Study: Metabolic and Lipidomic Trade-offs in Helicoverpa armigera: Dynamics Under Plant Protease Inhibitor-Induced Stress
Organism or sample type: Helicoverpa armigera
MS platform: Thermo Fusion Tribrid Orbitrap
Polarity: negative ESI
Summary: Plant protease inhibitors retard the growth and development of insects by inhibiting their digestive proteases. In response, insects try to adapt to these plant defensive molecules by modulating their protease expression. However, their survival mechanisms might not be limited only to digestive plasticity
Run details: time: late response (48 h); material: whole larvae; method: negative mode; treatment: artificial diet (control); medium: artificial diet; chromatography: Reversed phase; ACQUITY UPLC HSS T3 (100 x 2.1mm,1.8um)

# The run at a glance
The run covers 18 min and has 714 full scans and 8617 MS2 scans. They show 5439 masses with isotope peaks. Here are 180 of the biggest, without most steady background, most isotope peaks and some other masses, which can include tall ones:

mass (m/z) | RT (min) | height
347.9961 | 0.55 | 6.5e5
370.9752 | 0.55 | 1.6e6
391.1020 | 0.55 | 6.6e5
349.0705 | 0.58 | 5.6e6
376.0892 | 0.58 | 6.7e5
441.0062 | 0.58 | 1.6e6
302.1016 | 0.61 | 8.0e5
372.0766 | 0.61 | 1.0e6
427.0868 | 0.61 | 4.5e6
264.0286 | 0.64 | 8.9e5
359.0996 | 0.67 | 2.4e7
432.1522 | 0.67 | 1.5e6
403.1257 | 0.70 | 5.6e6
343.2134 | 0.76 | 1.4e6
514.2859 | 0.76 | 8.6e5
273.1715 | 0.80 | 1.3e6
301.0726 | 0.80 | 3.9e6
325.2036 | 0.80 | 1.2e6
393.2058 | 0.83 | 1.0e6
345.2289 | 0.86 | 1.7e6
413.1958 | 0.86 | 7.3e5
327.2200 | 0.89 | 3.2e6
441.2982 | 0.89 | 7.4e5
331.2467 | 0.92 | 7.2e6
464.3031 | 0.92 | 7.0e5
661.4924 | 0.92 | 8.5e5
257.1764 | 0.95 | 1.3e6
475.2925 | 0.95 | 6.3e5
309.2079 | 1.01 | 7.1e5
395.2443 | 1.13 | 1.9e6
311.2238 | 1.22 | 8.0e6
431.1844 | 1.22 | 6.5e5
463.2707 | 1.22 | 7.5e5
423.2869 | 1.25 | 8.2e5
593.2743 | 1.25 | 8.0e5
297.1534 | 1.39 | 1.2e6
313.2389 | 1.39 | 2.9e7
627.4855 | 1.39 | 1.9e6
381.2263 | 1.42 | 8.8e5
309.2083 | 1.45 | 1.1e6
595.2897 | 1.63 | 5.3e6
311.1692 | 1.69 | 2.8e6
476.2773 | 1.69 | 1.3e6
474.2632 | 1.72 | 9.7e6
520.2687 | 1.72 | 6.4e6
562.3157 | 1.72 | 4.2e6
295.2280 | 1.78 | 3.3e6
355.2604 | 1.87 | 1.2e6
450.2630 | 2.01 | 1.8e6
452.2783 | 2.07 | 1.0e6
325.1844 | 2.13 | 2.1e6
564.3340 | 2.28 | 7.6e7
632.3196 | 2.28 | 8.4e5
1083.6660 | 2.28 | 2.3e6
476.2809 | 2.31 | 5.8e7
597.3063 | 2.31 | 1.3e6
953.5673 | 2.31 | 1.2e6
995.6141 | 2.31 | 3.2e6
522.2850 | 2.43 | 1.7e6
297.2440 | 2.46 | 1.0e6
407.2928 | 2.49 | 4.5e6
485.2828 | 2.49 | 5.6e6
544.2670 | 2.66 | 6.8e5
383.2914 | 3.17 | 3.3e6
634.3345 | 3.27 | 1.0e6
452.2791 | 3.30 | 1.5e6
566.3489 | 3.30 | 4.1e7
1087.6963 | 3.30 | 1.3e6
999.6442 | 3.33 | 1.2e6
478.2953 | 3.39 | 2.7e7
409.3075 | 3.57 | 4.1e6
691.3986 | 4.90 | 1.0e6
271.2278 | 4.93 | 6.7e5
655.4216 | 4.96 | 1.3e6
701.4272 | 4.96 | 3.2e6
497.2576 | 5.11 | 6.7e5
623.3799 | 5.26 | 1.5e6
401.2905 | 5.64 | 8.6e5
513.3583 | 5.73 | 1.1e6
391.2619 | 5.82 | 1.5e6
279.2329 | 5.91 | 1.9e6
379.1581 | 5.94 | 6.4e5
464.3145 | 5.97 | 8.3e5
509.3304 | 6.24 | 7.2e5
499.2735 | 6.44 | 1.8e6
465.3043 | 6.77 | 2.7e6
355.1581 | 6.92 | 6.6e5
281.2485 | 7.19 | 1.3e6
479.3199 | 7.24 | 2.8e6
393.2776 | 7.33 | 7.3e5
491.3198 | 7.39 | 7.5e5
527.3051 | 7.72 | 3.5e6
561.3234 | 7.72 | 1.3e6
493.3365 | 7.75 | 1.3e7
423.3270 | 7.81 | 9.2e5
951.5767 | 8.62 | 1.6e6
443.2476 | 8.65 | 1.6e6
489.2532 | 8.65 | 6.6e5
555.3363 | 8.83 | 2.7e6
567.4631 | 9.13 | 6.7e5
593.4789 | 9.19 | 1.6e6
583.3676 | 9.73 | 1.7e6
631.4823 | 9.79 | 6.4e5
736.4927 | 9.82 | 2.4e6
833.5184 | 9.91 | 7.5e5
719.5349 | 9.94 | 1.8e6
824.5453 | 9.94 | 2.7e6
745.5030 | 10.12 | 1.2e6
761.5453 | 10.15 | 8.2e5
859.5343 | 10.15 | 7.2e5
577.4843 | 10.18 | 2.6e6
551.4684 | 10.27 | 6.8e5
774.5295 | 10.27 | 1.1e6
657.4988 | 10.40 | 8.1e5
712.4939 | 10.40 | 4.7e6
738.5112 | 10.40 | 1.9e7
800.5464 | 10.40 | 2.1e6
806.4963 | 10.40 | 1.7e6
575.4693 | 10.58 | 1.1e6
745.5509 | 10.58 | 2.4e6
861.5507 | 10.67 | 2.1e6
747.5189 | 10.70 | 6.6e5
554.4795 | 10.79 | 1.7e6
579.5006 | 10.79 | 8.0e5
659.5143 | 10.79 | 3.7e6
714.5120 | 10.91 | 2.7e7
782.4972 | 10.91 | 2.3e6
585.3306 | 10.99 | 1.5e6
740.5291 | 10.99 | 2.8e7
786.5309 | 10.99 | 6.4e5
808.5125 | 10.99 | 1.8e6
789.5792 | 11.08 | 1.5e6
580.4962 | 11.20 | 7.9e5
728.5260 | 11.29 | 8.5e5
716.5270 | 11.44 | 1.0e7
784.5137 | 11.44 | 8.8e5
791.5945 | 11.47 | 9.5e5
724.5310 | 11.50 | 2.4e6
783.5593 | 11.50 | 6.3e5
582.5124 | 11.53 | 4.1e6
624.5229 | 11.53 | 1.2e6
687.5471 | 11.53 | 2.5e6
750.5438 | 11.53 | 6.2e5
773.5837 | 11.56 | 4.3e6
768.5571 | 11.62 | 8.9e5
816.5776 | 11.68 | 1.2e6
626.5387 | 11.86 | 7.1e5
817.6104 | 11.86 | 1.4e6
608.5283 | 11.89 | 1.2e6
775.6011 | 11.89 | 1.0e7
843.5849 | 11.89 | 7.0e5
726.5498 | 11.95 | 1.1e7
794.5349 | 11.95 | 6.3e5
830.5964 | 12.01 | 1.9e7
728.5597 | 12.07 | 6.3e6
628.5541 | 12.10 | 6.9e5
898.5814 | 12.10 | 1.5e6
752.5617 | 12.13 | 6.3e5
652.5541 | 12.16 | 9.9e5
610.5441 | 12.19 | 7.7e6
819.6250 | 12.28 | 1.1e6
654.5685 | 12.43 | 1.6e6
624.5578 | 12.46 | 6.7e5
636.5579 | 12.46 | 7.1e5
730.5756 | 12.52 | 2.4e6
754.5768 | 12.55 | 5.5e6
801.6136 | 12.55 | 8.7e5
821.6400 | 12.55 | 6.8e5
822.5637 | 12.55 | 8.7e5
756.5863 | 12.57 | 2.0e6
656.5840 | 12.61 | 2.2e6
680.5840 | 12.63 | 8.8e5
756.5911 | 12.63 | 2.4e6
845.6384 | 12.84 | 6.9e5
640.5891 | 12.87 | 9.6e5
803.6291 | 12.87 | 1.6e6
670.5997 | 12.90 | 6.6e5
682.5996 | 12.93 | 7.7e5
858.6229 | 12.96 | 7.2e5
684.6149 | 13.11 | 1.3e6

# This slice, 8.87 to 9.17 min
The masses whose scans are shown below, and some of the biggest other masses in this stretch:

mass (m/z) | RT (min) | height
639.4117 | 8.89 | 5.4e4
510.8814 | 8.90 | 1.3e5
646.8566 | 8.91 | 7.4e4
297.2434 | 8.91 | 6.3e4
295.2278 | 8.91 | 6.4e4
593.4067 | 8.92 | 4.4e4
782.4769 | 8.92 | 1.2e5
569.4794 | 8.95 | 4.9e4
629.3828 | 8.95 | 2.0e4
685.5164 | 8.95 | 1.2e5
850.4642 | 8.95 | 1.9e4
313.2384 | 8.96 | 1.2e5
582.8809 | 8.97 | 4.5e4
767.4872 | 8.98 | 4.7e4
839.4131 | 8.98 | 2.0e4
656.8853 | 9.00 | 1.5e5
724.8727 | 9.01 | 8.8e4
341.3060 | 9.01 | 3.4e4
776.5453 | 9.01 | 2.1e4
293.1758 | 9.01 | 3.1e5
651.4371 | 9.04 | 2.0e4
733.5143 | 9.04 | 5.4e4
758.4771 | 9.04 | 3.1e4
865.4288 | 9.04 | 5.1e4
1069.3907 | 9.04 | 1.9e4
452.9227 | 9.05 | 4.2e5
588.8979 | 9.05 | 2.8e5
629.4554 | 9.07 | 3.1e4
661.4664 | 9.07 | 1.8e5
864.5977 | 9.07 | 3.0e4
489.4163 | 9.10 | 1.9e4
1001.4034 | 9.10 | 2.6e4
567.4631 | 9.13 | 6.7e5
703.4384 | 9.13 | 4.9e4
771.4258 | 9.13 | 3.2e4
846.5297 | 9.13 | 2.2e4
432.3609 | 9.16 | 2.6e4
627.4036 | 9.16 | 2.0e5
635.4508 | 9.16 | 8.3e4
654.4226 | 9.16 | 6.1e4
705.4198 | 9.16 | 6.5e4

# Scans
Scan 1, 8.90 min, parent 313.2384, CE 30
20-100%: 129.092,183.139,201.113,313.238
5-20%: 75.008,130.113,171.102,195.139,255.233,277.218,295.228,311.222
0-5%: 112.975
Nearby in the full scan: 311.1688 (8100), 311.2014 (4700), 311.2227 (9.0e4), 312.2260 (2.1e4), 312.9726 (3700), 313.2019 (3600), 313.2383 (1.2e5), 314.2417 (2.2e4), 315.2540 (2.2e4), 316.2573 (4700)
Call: Ion formula C18H33O4-; adduct and structure open. Possibly formed in the source. Estimated probability 1.00.
Peaks:
- m/z 313.238 C18H33O4- precursor
- m/z 295.228 C18H31O3- (H2O lost)
- m/z 277.218 C18H29O2- (2 H2O lost)
- m/z 255.233 C16H31O2- (C2H2O2 lost)
- m/z 201.113 C10H17O4- (C8H16 lost)
- m/z 195.139 C12H19O2- (C6H14O2 lost)
- m/z 183.139 C11H19O2- (C7H14O2 lost)
- m/z 171.102 C9H15O3- (C9H18O lost)
- m/z 129.092 C7H13O2- (C11H20O2 lost)
- m/z 75.008 C2H3O3-

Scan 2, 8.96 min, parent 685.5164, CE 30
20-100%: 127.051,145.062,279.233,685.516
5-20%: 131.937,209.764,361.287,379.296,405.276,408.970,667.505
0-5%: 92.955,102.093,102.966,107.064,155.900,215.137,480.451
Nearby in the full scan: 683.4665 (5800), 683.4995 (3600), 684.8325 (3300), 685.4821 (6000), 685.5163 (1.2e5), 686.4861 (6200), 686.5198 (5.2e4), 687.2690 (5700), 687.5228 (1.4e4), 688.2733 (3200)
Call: Ion formula C41H69N2O6-; adduct and structure open. Estimated probability 0.95.
Peaks:
- m/z 685.516 C41H69N2O6- precursor
- m/z 667.505 C41H67N2O5- (H2O lost)
- m/z 405.276 C23H37N2O4-
- m/z 379.296 C22H39N2O3-
- m/z 361.287 C22H37N2O2-
- m/z 279.233 C18H31O2-
- m/z 145.062 C5H9N2O3-
- m/z 127.051 C5H7N2O2-
- m/z 102.093 C5H12NO-

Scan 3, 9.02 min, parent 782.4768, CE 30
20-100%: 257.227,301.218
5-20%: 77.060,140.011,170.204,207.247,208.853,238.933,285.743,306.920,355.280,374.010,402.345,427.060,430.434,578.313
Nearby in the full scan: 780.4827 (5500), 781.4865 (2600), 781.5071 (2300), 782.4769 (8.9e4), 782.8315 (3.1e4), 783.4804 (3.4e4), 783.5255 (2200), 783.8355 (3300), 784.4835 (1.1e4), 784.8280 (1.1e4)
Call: PE 20:5_20:5, C45H70NO8P, [M-H]-; phosphatidylethanolamine by its class-specific fragments.
Peaks:
- m/z 301.218 C20H29O2-
- m/z 257.227 C19H29-
- m/z 140.011 C2H7NO4P-
- m/z 77.060 C3H9O2-

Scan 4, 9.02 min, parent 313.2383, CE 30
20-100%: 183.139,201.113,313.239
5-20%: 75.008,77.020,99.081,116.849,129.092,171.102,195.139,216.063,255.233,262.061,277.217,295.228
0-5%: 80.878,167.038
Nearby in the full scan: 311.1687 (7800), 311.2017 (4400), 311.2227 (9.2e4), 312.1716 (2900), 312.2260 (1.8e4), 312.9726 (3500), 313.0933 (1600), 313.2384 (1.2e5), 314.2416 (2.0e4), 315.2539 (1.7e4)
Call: Ion formula C18H33O4-; adduct and structure open. Possibly formed in the source. Estimated probability 1.00.
Peaks:
- m/z 313.239 C18H33O4- precursor
- m/z 295.228 C18H31O3- (H2O lost)
- m/z 277.217 C18H29O2- (2 H2O lost)
- m/z 255.233 C16H31O2- (C2H2O2 lost)
- m/z 201.113 C10H17O4- (C8H16 lost)
- m/z 195.139 C12H19O2- (C6H14O2 lost)
- m/z 183.139 C11H19O2- (C7H14O2 lost)
- m/z 171.102 C9H15O3- (C9H18O lost)
- m/z 129.092 C7H13O2- (C11H20O2 lost)
- m/z 99.081 C6H11O-
- m/z 75.008 C2H3O3-

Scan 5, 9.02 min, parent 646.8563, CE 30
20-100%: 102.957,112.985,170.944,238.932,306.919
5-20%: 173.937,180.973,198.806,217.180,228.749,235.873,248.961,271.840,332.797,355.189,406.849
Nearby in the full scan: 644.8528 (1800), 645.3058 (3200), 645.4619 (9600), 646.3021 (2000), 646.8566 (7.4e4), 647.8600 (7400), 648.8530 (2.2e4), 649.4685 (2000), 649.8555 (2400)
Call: Likely inorganic or metal-containing ion. Estimated probability 0.80.

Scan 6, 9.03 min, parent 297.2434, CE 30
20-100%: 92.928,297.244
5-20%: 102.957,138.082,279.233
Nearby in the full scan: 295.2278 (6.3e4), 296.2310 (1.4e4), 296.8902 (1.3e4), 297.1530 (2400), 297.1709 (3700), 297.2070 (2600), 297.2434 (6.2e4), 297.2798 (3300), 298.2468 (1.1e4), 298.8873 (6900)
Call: Ion formula C18H33O3-; adduct and structure open. Possibly formed in the source.

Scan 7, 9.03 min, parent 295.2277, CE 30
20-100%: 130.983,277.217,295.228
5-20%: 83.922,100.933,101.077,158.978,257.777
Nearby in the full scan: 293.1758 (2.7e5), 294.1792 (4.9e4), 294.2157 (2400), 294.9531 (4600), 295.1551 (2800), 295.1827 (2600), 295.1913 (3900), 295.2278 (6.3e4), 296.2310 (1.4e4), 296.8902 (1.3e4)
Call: Ion formula C18H31O3-; adduct and structure open. Possibly formed in the source.

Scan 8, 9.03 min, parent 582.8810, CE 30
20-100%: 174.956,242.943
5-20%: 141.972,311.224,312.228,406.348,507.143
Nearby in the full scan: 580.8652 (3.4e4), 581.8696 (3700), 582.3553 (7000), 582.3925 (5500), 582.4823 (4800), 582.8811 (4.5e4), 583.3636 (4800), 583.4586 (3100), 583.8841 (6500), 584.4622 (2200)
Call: Likely inorganic or metal-containing ion. Estimated probability 0.80.

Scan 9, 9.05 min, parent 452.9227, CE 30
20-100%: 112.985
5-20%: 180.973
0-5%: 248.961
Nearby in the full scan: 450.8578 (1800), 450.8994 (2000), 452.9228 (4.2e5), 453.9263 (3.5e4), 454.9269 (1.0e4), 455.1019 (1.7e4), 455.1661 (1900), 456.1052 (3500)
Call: Probably not a sample metabolite as such: salt cluster ion, C7H7O14Na6-. Estimated probability 0.96.

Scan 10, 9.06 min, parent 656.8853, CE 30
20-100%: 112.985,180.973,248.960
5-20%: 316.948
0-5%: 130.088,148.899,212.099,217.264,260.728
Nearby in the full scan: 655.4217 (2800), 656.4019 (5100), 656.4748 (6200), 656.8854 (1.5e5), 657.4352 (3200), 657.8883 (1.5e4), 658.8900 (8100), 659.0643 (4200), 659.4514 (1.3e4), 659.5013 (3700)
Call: Likely inorganic or metal-containing ion. Estimated probability 0.80.

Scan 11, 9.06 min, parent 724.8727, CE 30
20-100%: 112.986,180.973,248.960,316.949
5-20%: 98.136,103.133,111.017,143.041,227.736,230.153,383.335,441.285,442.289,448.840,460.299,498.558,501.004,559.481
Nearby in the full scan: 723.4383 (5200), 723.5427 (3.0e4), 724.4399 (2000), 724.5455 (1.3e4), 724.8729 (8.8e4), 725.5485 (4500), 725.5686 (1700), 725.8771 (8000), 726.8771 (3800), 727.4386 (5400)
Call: Probably not a sample metabolite as such: salt cluster ion, C11H7O18F6Na8-. Estimated probability 0.85.

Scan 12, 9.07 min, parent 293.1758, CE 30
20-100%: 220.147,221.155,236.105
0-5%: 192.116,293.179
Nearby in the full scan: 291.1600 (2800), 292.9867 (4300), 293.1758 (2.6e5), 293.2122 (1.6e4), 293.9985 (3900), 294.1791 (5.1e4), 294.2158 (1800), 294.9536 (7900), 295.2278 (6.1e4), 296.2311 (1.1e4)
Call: Level 4: C17H25O4-.
Peaks:
- m/z 293.179 C17H25O4- precursor
- m/z 236.105 C13H16O4-•
- m/z 221.155 C14H21O2- (C3H4O2 lost)
- m/z 220.147 C14H20O2-•

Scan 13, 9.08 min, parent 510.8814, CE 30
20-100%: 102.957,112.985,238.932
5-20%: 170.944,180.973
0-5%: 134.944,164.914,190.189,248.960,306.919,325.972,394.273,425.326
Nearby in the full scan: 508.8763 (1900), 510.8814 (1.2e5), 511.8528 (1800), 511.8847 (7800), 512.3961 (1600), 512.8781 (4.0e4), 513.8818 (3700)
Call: Likely inorganic or metal-containing ion. Estimated probability 0.80.

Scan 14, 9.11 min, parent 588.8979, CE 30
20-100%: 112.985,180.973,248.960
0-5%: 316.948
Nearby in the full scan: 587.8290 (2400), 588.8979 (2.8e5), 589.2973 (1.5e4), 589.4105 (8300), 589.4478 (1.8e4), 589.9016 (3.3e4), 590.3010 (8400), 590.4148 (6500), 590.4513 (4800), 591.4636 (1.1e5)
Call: Likely inorganic or metal-containing ion. Estimated probability 0.80.

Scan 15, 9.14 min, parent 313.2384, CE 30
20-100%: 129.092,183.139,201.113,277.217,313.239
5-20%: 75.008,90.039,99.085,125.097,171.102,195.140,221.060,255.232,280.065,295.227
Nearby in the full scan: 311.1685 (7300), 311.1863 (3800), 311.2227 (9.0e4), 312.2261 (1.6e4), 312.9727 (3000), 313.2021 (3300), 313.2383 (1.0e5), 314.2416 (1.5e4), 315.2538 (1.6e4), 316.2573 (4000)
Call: Ion formula C18H33O4-; adduct and structure open. Estimated probability 1.00. Class: Fatty Acyls. Possibly formed in the source.
Peaks:
- m/z 313.239 C18H33O4- precursor
- m/z 295.227 C18H31O3- (H2O lost)
- m/z 277.217 C18H29O2- (2 H2O lost)
- m/z 255.232 C16H31O2- (C2H2O2 lost)
- m/z 201.113 C10H17O4- (C8H16 lost)
- m/z 195.140 C12H19O2- (C6H14O2 lost)
- m/z 183.139 C11H19O2- (C7H14O2 lost)
- m/z 171.102 C9H15O3- (C9H18O lost)
- m/z 129.092 C7H13O2- (C11H20O2 lost)
- m/z 125.097 C8H13O- (C10H20O3 lost)
- m/z 75.008 C2H3O3-

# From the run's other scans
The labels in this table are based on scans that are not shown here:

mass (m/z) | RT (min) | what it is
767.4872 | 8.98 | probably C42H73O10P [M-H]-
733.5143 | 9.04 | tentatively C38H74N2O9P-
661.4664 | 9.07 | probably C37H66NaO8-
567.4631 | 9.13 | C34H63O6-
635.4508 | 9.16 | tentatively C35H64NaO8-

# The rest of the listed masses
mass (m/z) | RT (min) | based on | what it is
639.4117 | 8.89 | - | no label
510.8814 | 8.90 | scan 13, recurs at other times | probably an inorganic or metal-containing ion (perhaps background, or a peak's tail)
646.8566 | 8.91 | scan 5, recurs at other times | probably an inorganic or metal-containing ion (perhaps background, or a peak's tail)
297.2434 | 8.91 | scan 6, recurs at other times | probably C18H33O3- (perhaps background, or a peak's tail)
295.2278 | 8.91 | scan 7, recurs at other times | probably C18H31O3- (perhaps background, or a peak's tail)
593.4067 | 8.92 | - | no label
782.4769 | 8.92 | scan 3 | PE 20:5_20:5, C45H70NO8P [M-H]-
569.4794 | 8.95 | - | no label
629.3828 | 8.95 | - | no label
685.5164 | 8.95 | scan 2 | C41H69N2O6-
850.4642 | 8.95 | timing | probably [M-H+HCOONa]- of the molecule that gives 782.4769 (PE 20:5_20:5)
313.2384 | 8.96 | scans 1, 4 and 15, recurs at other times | C18H33O4- (perhaps background, or a peak's tail)
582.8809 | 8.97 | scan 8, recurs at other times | probably an inorganic or metal-containing ion (perhaps background, or a peak's tail)
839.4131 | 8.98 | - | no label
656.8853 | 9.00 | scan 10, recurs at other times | probably an inorganic or metal-containing ion (perhaps background, or a peak's tail)
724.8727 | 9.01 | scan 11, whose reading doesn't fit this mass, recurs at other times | no label (perhaps background, or a peak's tail)
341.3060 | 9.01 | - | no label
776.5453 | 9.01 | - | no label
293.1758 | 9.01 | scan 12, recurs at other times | C17H25O4- (perhaps background, or a peak's tail)
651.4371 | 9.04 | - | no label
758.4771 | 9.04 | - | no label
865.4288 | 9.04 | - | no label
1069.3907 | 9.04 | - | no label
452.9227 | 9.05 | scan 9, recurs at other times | probably a salt cluster ion (perhaps background, or a peak's tail)
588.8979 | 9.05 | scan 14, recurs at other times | probably an inorganic or metal-containing ion (perhaps background, or a peak's tail)
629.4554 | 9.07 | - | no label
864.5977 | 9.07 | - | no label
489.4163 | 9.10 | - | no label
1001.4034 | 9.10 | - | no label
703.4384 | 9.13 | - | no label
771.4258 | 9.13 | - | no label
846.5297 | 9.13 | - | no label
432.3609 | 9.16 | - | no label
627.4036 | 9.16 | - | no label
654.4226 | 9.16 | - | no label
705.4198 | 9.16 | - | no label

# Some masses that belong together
- At 8.92 min, 2 masses probably come from one molecule, PE 20:5_20:5 (C45H70NO8P): 782.4769 [M-H]- and 850.4642 [M-H+HCOONa]-.